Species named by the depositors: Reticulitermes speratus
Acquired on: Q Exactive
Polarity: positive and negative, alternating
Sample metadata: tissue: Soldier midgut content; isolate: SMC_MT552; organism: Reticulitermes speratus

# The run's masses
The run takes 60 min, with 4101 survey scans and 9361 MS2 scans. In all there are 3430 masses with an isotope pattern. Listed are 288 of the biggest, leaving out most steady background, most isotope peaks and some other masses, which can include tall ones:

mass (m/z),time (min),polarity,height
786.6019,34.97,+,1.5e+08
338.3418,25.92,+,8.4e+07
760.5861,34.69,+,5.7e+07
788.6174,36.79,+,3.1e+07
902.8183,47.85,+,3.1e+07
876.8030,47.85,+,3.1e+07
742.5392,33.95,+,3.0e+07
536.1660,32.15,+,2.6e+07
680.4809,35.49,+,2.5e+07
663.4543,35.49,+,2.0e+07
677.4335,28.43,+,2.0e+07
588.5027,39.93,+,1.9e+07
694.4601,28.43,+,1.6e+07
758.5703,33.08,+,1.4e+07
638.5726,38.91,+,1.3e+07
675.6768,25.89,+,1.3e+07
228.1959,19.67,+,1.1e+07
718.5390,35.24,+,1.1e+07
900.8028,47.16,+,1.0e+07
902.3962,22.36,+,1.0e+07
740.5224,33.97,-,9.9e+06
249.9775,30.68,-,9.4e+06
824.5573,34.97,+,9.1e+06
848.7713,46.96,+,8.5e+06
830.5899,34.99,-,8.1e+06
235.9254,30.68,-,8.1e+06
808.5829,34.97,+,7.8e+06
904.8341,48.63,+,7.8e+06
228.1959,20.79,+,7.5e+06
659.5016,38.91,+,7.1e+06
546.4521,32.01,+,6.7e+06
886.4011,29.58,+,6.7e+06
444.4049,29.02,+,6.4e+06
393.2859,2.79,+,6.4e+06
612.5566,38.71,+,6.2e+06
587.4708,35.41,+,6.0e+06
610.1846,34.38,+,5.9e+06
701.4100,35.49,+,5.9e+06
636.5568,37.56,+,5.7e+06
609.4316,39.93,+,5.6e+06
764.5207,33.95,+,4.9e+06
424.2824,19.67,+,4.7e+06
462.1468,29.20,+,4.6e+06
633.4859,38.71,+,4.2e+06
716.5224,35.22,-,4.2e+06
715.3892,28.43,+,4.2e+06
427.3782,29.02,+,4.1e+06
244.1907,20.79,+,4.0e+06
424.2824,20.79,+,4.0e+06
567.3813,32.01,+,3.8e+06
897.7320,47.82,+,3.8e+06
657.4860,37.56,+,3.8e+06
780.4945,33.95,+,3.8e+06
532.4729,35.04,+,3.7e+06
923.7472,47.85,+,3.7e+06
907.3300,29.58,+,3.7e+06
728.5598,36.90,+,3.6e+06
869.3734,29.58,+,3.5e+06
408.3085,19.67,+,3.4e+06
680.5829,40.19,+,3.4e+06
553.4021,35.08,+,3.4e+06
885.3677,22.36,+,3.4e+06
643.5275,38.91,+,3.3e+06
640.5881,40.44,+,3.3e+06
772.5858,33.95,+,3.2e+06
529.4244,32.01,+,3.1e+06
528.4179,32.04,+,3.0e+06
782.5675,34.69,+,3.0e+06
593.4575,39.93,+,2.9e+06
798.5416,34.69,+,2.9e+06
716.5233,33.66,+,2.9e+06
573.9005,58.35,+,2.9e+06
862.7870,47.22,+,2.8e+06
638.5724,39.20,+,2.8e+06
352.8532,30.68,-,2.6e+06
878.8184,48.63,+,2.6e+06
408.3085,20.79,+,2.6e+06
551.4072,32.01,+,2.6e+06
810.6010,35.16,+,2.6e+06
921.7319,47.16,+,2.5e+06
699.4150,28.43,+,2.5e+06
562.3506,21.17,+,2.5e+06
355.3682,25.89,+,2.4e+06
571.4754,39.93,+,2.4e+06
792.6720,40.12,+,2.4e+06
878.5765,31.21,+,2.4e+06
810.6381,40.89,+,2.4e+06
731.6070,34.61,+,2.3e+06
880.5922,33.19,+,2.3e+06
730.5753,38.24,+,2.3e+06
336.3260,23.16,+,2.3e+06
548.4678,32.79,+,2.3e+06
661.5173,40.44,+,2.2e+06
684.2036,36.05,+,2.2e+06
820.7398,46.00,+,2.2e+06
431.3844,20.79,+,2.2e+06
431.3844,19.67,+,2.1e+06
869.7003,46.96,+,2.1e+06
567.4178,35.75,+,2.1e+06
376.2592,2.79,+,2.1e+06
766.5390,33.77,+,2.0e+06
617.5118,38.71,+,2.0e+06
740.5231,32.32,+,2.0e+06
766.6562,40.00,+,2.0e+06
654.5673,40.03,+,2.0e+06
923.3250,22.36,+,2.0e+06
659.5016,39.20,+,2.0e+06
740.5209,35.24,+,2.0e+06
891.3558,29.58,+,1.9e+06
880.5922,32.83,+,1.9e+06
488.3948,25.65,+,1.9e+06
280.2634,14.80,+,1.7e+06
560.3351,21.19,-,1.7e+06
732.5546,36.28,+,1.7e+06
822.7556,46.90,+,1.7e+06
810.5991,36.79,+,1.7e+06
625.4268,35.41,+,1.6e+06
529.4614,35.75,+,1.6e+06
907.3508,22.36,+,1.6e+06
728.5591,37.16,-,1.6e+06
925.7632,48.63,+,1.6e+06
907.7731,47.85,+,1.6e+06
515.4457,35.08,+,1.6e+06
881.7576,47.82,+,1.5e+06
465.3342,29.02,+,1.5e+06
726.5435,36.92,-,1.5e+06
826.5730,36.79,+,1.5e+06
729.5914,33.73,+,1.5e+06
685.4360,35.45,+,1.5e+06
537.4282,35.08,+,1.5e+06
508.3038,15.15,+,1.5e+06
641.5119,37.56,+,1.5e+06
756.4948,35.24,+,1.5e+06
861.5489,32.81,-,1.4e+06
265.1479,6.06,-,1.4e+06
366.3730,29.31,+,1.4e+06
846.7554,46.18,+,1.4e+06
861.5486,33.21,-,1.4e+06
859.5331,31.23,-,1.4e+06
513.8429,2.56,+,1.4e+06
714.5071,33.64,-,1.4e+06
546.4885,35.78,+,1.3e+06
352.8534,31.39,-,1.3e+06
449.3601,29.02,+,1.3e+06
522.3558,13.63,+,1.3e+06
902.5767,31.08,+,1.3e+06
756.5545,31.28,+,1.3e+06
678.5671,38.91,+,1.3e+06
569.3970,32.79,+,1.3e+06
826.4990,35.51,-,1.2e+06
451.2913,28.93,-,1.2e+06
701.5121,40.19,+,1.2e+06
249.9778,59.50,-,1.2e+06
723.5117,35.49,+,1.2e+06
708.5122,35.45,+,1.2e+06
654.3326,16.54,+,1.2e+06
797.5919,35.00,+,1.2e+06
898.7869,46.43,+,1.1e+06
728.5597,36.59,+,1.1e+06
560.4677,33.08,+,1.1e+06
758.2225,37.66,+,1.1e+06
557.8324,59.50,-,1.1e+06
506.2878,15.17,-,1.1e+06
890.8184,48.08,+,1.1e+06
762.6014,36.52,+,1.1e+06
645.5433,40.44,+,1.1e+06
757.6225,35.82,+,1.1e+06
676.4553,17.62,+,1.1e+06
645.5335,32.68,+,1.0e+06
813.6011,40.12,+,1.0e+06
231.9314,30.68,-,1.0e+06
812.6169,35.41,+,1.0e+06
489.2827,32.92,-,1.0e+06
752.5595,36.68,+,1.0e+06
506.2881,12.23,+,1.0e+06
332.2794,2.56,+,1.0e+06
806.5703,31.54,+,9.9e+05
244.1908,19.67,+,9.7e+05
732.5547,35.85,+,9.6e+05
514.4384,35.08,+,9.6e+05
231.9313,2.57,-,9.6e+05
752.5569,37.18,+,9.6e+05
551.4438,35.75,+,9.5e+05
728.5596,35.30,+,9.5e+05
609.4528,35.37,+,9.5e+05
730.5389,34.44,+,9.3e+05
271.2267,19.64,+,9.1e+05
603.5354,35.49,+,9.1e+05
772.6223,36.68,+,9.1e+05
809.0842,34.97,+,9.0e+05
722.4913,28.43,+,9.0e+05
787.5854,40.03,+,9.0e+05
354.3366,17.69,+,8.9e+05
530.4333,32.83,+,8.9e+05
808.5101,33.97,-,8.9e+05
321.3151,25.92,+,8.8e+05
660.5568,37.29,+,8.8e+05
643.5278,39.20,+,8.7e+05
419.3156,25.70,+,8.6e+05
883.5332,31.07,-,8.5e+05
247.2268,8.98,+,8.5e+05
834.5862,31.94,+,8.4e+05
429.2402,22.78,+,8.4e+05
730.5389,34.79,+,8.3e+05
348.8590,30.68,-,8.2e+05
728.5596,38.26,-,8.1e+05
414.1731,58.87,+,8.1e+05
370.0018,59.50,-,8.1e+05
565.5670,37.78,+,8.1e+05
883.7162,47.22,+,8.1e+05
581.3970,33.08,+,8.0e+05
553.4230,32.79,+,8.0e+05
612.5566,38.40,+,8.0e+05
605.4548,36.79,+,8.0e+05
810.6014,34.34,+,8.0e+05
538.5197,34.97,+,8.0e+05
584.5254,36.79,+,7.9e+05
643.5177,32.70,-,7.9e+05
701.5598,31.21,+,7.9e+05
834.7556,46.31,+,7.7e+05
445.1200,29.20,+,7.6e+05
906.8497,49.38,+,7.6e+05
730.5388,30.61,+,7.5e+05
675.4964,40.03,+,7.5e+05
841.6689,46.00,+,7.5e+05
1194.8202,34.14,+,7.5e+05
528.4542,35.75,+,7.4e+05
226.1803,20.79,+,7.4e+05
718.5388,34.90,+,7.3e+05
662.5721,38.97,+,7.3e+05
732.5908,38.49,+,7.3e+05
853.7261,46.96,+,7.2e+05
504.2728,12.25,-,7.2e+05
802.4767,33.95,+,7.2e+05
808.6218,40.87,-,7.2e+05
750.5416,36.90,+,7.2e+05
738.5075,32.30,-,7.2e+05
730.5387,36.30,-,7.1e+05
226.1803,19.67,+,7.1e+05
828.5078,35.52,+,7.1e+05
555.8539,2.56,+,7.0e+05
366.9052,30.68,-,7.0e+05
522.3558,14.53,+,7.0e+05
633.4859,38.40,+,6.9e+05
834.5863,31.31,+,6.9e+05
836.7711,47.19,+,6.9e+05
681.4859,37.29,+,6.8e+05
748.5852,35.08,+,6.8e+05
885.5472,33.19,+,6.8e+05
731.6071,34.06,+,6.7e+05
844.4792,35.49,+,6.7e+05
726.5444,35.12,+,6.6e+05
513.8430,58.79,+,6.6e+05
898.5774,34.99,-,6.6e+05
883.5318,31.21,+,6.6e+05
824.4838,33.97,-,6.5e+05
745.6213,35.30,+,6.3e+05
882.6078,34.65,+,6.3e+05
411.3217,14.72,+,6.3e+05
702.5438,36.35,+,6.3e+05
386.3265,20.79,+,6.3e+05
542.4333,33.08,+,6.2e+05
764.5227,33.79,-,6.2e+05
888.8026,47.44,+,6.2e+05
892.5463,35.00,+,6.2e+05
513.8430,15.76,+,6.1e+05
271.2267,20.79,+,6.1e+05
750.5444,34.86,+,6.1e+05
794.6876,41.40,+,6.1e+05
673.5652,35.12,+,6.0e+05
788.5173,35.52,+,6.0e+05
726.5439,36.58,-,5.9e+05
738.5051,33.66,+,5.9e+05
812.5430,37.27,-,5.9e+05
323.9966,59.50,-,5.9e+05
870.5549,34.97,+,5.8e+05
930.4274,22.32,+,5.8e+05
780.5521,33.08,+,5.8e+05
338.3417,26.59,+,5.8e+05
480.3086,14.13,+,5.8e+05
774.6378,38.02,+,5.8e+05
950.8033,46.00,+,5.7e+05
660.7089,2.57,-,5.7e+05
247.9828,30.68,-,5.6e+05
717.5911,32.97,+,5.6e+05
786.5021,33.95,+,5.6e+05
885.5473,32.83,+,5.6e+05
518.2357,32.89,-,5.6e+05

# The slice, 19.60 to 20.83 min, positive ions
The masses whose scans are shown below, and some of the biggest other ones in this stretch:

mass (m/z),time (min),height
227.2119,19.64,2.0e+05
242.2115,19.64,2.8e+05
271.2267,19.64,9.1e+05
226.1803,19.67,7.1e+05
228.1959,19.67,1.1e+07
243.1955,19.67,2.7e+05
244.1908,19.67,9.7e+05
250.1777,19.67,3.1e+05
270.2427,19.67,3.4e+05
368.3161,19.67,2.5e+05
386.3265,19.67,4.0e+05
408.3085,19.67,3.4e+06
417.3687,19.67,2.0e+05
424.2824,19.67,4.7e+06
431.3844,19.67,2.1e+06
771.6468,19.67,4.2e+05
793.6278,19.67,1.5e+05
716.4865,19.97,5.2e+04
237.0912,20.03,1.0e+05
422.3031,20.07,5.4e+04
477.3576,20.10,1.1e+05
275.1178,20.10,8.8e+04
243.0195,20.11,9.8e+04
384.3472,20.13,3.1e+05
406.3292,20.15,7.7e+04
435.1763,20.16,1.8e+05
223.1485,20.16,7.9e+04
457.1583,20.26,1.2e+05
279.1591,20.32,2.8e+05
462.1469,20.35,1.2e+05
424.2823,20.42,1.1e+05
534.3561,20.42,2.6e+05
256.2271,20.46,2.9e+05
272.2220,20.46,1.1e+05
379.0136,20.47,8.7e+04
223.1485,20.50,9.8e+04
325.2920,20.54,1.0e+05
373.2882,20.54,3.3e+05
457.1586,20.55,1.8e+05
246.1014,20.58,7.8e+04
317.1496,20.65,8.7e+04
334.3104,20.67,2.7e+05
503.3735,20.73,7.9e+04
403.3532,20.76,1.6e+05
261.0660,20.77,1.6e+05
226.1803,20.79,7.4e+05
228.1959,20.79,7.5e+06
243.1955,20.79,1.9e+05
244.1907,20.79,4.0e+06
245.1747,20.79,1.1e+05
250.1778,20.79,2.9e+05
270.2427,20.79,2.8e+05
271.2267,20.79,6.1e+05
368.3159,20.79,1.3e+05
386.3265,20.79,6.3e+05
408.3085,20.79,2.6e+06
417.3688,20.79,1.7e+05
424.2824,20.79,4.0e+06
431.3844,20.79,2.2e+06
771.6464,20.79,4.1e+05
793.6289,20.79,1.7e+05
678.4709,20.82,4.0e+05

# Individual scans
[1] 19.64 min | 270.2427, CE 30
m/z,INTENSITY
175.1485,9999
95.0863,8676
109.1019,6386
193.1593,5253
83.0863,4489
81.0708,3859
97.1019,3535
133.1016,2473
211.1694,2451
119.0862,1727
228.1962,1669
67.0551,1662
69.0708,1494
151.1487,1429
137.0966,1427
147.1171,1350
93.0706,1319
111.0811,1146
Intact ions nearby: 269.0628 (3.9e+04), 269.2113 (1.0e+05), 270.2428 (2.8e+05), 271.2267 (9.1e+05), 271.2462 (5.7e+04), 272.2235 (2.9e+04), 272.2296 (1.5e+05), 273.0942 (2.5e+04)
Composition C16H32NO2+; not identified further. Confidence 0.90.
Annotated peaks: 228.1962 C13H26NO2+ loss of C3H6; 211.1694 C13H23O2+ loss of C3H9N; 193.1593 C13H21O+; 175.1485 C13H19+; 151.1487 C11H19+; 147.1171 C11H15+; 137.0966 C9H13O+; 133.1016 C10H13+; 119.0862 C9H11+; 111.0811 C7H11O+; 109.1019 C8H13+; 97.1019 C7H13+; 95.0863 C7H11+; 93.0706 C7H9+; 83.0863 C6H11+; 81.0708 C6H9+; 69.0708 C5H9+; 67.0551 C5H7+

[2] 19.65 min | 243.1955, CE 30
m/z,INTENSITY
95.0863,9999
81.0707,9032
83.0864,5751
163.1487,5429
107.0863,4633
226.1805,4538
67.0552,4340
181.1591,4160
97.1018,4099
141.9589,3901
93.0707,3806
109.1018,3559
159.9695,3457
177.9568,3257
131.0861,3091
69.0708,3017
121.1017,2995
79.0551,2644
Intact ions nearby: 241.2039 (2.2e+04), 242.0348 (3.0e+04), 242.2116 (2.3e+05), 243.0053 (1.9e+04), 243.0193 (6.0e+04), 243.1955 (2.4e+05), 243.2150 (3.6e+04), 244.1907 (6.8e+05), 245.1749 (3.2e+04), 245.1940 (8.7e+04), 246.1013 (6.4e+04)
Composition C14H27O3+; not identified further. Confidence 0.99.
Annotated peaks: 181.1591 C12H21O+ loss of C2H6O2; 163.1487 C12H19+; 131.0861 C10H11+; 121.1017 C9H13+; 109.1018 C8H13+; 107.0863 C8H11+; 97.1018 C7H13+; 95.0863 C7H11+; 93.0707 C7H9+; 83.0864 C6H11+; 81.0707 C6H9+; 79.0551 C6H7+; 69.0708 C5H9+; 67.0552 C5H7+

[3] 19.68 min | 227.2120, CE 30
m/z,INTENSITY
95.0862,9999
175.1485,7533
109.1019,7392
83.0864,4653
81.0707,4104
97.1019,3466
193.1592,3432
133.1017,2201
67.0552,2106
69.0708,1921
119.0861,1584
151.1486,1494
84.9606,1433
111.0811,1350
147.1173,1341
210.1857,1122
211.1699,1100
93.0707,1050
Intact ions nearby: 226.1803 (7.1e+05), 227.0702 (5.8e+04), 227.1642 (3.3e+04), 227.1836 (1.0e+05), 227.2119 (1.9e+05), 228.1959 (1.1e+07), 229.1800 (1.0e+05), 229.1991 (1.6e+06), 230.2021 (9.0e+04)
Composition C13H27N2O+; not identified further. Confidence 0.97.
Annotated peaks: 210.1857 C13H24NO+ loss of NH3; 151.1486 C11H19+ loss of C2H8N2O; 119.0861 C9H11+; 111.0811 C7H11O+; 109.1019 C8H13+; 97.1019 C7H13+; 95.0862 C7H11+; 93.0707 C7H9+; 83.0864 C6H11+; 81.0707 C6H9+; 69.0708 C5H9+; 67.0552 C5H7+

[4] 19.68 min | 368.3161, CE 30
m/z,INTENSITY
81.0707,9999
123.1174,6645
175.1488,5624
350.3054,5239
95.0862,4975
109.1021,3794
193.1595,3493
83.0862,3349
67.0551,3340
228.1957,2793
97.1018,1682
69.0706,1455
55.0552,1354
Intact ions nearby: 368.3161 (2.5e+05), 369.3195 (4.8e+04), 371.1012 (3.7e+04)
Composition C22H42NO3+; not identified further. Confidence 0.98.
Annotated peaks: 228.1957 C13H26NO2+; 193.1595 C13H21O+; 175.1488 C13H19+; 123.1174 C9H15+; 109.1021 C8H13+; 97.1018 C7H13+; 95.0862 C7H11+; 83.0862 C6H11+; 81.0707 C6H9+; 69.0706 C5H9+; 67.0551 C5H7+; 55.0552 C4H7+

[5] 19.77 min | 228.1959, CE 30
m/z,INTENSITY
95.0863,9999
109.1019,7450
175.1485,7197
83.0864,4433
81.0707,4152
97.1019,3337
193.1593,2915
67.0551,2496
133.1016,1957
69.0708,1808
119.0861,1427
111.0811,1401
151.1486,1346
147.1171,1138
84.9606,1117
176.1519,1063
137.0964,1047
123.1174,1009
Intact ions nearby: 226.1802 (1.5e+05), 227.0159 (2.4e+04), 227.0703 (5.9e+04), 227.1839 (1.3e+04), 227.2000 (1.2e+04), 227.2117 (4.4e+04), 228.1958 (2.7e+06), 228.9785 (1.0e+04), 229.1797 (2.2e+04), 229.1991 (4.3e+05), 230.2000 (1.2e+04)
Composition C13H26NO2+; not identified further. Confidence 1.00. Likely class: Fatty Acyls.
Annotated peaks: 193.1593 C13H21O+ loss of H2O + NH3; 175.1485 C13H19+ loss of 2 H2O + NH3; 151.1486 C11H19+ loss of C2H7NO2; 147.1171 C11H15+; 133.1016 C10H13+; 123.1174 C9H15+; 119.0861 C9H11+; 111.0811 C7H11O+; 109.1019 C8H13+; 97.1019 C7H13+; 95.0863 C7H11+; 83.0864 C6H11+; 81.0707 C6H9+; 69.0708 C5H9+; 67.0551 C5H7+

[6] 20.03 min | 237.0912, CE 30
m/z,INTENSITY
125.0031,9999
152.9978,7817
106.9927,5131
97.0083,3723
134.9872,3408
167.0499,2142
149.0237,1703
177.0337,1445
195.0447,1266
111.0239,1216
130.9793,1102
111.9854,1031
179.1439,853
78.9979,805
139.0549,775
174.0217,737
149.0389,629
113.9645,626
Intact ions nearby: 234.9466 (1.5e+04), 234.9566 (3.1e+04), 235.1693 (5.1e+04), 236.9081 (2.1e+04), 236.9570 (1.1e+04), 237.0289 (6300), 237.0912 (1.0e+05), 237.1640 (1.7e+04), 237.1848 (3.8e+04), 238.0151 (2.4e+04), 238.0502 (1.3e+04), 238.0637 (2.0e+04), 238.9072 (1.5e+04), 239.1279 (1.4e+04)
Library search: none. No confident formula. Losses from the precursor: C3H6 to 195.0447.

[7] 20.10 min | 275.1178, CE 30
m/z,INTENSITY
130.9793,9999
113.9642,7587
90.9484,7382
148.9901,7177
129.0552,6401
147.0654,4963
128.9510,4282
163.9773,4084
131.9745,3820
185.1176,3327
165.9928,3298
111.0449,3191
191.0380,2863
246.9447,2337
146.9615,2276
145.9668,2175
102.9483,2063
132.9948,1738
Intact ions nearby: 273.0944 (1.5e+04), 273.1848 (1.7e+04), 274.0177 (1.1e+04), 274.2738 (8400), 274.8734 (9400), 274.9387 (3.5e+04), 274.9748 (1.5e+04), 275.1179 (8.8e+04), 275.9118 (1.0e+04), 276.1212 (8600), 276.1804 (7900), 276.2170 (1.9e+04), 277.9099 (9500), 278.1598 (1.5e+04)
Likely iron adduct ion: FeC11H25NO3+. Confidence 0.91.

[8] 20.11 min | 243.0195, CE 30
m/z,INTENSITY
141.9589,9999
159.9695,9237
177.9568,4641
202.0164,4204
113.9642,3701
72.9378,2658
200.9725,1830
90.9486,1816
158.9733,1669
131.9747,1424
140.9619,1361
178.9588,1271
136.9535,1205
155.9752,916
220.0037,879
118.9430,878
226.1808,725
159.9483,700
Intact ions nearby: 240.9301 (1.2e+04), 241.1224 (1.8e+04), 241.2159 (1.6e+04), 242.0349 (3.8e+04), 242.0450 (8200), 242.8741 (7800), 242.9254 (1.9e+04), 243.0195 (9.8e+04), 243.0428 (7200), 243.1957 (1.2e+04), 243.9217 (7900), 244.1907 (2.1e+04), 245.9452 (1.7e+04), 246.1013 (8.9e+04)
Reads as inorganic or metal-containing ion. Confidence 0.80.

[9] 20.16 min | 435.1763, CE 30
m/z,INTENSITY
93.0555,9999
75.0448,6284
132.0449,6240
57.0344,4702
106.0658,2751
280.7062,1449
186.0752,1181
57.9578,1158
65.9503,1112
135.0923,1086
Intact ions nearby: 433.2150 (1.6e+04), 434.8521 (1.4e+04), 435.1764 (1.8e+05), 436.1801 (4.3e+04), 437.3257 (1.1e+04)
Tentative composition C21H27N2O8+. Confidence 0.63.
Annotated peaks: 135.0923 C8H11N2+; 132.0449 C8H6NO+; 106.0658 C7H8N+; 93.0555 C3H9O3+; 75.0448 C3H7O2+; 57.0344 C3H5O+
Possible structures for C21H26N2O8 [M+H]+ (probability): O=C(Nc1ccc(Cc2ccc(NC(=O)OCC(O)CO)cc2)cc1)OCC(O)CO (in silico) (0.18); other (0.82)

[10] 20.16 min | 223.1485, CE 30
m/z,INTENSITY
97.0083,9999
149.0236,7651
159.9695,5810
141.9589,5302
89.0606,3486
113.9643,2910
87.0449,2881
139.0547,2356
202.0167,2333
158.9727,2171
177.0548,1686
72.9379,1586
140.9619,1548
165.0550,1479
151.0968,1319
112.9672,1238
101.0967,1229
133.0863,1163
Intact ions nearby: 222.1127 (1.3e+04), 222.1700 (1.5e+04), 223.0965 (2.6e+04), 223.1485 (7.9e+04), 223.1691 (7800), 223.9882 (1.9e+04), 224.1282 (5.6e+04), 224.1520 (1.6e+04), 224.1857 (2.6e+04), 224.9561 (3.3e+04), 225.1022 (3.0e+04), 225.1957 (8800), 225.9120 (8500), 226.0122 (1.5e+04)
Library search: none. No confident formula.

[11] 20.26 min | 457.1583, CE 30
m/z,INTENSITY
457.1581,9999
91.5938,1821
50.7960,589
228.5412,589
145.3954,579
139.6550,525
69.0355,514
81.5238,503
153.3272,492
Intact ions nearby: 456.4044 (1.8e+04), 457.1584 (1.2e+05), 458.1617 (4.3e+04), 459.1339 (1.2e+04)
Composition C21H26N2NaO8+; not identified further. Another ion of the same compound would help confirm this.

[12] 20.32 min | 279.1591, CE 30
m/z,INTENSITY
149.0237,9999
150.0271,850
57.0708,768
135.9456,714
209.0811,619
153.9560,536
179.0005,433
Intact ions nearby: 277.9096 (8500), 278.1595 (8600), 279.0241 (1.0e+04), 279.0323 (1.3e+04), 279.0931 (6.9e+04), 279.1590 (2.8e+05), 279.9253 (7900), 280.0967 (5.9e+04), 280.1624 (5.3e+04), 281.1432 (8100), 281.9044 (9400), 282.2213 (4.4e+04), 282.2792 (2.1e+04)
C16H23O4+; most likely C16H22O4 as [M+H]+. No structure assigned. Confidence 0.93. Likely class: Benzene and substituted derivatives. This scan alone may not settle the call.
Annotated peaks: 209.0811 C11H13O4+ loss of C5H10; 149.0237 C8H5O3+; 57.0708 C4H9+

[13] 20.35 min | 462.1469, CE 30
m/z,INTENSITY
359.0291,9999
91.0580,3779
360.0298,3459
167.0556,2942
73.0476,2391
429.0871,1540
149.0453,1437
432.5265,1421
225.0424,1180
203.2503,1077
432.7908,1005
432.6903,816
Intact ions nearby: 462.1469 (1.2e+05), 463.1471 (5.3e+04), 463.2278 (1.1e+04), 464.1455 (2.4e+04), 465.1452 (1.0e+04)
Reads as siloxane background ion. Confidence 0.95.

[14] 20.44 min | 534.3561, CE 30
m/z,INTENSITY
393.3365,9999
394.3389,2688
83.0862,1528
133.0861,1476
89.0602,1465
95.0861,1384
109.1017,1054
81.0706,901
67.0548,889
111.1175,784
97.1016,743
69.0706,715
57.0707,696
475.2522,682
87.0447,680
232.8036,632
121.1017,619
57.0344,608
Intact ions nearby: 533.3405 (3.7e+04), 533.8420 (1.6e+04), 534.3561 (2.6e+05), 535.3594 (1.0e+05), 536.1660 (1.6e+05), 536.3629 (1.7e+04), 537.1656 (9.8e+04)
Lipid: LPE 22:2 (C27H52NO7P, [M+H]+).
Annotated peaks: 393.3365 C25H45O3+; 121.1017 C9H13+; 111.1175 C8H15+; 109.1017 C8H13+; 97.1016 C7H13+; 95.0861 C7H11+; 87.0447 C4H7O2+; 83.0862 C6H11+; 81.0706 C6H9+; 69.0706 C5H9+; 67.0548 C5H7+; 57.0707 C4H9+; 57.0344 C3H5O+

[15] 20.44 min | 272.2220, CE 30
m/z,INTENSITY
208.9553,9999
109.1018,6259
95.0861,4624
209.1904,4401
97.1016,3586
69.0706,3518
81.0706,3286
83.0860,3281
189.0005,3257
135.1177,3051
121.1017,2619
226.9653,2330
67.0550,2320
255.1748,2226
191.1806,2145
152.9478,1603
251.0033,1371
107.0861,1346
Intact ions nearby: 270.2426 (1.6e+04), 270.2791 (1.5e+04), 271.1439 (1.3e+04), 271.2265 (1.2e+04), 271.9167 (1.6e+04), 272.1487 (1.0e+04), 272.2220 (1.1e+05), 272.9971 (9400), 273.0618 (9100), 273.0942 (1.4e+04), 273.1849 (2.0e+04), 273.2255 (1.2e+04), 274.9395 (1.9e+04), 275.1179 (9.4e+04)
C15H30NO3+; most likely C15H26O3 as [M+NH4]+. No structure assigned. Confidence 0.77.
Annotated peaks: 209.1904 C14H25O+ loss of CH5NO2; 191.1806 C14H23+; 135.1177 C10H15+; 121.1017 C9H13+; 109.1018 C8H13+; 107.0861 C8H11+; 97.1016 C7H13+; 95.0861 C7H11+; 83.0860 C6H11+; 81.0706 C6H9+; 69.0706 C5H9+; 67.0550 C5H7+

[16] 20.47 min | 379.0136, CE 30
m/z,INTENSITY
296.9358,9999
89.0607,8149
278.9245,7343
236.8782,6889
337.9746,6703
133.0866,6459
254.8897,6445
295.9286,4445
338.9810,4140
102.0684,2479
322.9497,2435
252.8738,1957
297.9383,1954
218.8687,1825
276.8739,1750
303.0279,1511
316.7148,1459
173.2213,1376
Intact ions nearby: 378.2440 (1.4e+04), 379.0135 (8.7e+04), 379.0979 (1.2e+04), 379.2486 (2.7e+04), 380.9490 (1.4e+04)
Reads as inorganic or metal-containing ion. Confidence 0.80.

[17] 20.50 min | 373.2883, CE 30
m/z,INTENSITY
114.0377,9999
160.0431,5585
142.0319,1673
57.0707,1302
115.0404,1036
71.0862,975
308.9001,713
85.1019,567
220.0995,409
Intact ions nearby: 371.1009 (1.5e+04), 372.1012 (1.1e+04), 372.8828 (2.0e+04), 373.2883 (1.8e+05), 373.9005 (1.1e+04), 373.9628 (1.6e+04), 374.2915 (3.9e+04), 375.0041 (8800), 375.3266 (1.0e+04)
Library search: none. Ranked ion formulas (unconfirmed): C20H41N2O2S+ 0.10.

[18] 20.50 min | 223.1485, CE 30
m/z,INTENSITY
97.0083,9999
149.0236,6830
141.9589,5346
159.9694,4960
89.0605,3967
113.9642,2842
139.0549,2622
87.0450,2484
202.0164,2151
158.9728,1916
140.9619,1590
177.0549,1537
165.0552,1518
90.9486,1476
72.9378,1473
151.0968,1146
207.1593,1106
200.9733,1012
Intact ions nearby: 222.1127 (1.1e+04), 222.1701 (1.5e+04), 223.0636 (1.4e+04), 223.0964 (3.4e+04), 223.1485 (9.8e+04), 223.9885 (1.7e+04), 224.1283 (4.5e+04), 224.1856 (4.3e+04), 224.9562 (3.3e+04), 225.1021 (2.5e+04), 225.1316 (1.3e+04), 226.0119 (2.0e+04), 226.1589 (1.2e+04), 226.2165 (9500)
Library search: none. No confident formula.

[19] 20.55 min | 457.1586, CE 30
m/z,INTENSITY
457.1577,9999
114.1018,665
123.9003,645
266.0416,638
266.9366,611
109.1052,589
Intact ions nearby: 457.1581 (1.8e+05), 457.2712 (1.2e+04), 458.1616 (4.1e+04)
Composition C21H26N2NaO8+; not identified further. Another ion of the same compound would help confirm this.

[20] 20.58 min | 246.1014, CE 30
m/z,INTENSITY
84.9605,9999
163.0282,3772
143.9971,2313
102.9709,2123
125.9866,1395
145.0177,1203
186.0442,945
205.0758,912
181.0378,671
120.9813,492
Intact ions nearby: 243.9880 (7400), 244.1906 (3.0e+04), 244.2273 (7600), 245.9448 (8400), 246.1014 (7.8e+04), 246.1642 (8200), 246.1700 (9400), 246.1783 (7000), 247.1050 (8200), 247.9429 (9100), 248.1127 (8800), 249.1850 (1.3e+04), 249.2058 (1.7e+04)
Likely calcium adduct ion: CaC9H20NO4+. Confidence 0.85.

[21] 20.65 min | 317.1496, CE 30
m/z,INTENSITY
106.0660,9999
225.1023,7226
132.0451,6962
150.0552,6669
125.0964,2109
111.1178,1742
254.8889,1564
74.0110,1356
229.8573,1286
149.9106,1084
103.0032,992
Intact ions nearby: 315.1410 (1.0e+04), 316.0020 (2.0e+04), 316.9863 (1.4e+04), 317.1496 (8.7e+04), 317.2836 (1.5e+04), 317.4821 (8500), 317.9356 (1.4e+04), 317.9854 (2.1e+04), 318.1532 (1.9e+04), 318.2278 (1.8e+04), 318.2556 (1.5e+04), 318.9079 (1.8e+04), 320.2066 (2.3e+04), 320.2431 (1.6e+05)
C17H21N2O4+; most likely C17H20N2O4 as [M+H]+. No structure assigned. Confidence 0.71.
Annotated peaks: 225.1023 C14H13N2O+ loss of C3H8O3; 150.0552 C8H8NO2+; 132.0451 C8H6NO+; 125.0964 C8H13O+; 111.1178 C8H15+; 106.0660 C7H8N+; 103.0032 C3H3O4+
Possible structures for C17H20N2O4 [M+H]+ (probability): Nc1ccc(Cc2ccc(NC(=O)OCC(O)CO)cc2)cc1 (in silico) (0.18); other (0.82)

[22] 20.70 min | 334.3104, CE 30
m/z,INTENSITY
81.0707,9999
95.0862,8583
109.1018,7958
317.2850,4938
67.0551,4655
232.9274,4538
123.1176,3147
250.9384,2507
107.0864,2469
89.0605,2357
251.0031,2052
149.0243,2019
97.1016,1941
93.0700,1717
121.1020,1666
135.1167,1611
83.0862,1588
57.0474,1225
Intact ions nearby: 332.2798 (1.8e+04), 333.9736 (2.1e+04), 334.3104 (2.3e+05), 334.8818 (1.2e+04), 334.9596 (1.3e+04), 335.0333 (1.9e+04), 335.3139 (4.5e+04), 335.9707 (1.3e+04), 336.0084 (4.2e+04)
Composition C22H40NO+; not identified further. Confidence 0.95.
Annotated peaks: 317.2850 C22H37O+ loss of NH3; 135.1167 C10H15+; 123.1176 C9H15+; 121.1020 C9H13+; 109.1018 C8H13+; 107.0864 C8H11+; 97.1016 C7H13+; 95.0862 C7H11+; 93.0700 C7H9+; 83.0862 C6H11+; 81.0707 C6H9+; 67.0551 C5H7+

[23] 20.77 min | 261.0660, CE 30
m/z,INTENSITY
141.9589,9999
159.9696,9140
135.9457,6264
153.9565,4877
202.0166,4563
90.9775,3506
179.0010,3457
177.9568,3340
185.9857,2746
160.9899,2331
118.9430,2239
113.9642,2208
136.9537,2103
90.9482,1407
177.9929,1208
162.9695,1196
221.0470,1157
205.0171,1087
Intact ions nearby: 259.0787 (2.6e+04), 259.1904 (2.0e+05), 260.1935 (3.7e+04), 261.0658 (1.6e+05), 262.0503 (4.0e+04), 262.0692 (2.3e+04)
Likely iron adduct ion: FeC9H19NO4+. Confidence 0.83.

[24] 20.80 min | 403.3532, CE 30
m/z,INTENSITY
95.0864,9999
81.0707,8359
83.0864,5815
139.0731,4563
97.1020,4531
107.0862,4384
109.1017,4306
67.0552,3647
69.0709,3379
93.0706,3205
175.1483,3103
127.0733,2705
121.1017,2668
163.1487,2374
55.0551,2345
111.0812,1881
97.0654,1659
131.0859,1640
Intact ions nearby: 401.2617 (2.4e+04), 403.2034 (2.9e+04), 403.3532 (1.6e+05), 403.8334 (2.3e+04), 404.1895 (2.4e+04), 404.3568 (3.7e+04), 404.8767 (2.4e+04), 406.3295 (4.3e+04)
C22H47N2O4+; most likely C22H43NO4 as [M+NH4]+. No structure assigned. Another ion of the same compound would help confirm this. Confidence 0.71.
Annotated peaks: 175.1483 C13H19+; 163.1487 C12H19+; 131.0859 C10H11+; 121.1017 C9H13+; 111.0812 C7H11O+; 109.1017 C8H13+; 107.0862 C8H11+; 97.1020 C7H13+; 97.0654 C6H9O+; 95.0864 C7H11+; 93.0706 C7H9+; 83.0864 C6H11+; 81.0707 C6H9+; 69.0709 C5H9+; 67.0552 C5H7+; 55.0551 C4H7+

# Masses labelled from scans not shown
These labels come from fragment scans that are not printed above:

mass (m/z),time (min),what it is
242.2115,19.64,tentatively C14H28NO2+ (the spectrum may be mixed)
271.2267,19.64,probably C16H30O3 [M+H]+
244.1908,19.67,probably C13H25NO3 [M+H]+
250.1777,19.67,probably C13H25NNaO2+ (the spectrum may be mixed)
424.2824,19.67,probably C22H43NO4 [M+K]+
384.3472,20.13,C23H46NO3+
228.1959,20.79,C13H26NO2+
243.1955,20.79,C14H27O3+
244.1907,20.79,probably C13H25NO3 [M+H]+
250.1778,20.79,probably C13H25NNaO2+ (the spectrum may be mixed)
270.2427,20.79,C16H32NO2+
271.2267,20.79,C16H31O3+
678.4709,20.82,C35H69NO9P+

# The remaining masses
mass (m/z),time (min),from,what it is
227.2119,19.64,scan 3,C13H27N2O+
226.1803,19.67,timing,probably [M+H-H2O]+ of the molecule that gives 244.1908 (C13H25NO3)
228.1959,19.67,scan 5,C13H26NO2+
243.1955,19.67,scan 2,C14H27O3+
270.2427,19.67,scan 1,C16H32NO2+
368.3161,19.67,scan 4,C22H42NO3+
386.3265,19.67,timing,probably [M+H]+ of the molecule that gives 424.2824 (C22H43NO4)
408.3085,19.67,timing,probably [M+Na]+ of the molecule that gives 424.2824 (C22H43NO4)
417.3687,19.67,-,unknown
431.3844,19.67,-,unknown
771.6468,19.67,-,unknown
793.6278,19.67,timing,probably [2M+Na]+ of the molecule that gives 424.2824 (C22H43NO4)
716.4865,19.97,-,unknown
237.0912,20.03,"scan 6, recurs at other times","unknown (perhaps background, or a peak's tail)"
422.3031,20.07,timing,probably [M+K]+ of the molecule that gives 384.3472 (C23H45NO3)
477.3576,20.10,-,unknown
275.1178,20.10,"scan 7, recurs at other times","probably an iron adduct ion (perhaps background, or a peak's tail)"
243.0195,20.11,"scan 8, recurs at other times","probably an inorganic or metal-containing ion (perhaps background, or a peak's tail)"
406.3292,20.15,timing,probably [M+Na]+ of the molecule that gives 384.3472 (C23H45NO3)
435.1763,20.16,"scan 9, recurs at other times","tentatively C21H27N2O8+ (perhaps background, or a peak's tail)"
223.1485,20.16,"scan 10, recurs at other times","unknown (perhaps background, or a peak's tail)"
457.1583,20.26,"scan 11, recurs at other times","probably C21H26N2NaO8+ (perhaps background, or a peak's tail)"
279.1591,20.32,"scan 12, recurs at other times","probably C16H22O4 [M+H]+ (perhaps background, or a peak's tail)"
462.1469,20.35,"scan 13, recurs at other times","probably a siloxane background ion (perhaps background, or a peak's tail)"
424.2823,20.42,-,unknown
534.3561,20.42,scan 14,"LPE 22:2, C27H52NO7P [M+H]+"
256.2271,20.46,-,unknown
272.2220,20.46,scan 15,probably C15H26O3 [M+NH4]+
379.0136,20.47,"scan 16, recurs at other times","probably an inorganic or metal-containing ion (perhaps background, or a peak's tail)"
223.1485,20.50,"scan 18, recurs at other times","unknown (perhaps background, or a peak's tail)"
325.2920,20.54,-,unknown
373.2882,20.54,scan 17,unknown
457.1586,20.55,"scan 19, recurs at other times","probably C21H26N2NaO8+ (perhaps background, or a peak's tail)"
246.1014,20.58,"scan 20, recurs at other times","probably a calcium adduct ion (perhaps background, or a peak's tail)"
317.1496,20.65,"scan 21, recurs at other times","probably C17H20N2O4 [M+H]+ (perhaps background, or a peak's tail)"
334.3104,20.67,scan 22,C22H40NO+
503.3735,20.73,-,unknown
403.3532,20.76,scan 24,probably C22H43NO4 [M+NH4]+
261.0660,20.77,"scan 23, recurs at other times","probably an iron adduct ion (perhaps background, or a peak's tail)"
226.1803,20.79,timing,probably [M+H-H2O]+ of the molecule that gives 244.1907 (C13H25NO3)
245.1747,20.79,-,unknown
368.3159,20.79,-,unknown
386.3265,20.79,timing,probably [M+H]+ of the molecule that gives 403.3532 (C22H43NO4)
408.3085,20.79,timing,probably [M+Na]+ of the molecule that gives 403.3532 (C22H43NO4)
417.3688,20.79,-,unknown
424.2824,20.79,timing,probably [M+K]+ of the molecule that gives 403.3532 (C22H43NO4)
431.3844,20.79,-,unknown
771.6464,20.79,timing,probably [2M+H]+ of the molecule that gives 403.3532 (C22H43NO4)
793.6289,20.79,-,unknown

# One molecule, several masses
- At 19.67 min, 4 masses probably come from one molecule, C22H43NO4: 424.2824 [M+K]+, 386.3265 [M+H]+, 408.3085 [M+Na]+ and 793.6278 [2M+Na]+.
- At 19.67 min, 2 masses probably come from one molecule, C13H25NO3: 244.1908 [M+H]+ and 226.1803 [M+H-H2O]+.
- At 20.13 min, 3 masses probably come from one molecule, C23H45NO3: 384.3472 [M+H]+, 406.3292 [M+Na]+ and 422.3031 [M+K]+.
- At 20.76 min, 5 masses probably come from one molecule, C22H43NO4: 403.3532 [M+NH4]+, 386.3265 [M+H]+, 408.3085 [M+Na]+, 424.2824 [M+K]+ and 771.6464 [2M+H]+.
- At 20.79 min, 2 masses probably come from one molecule, C13H25NO3: 244.1907 [M+H]+ and 226.1803 [M+H-H2O]+.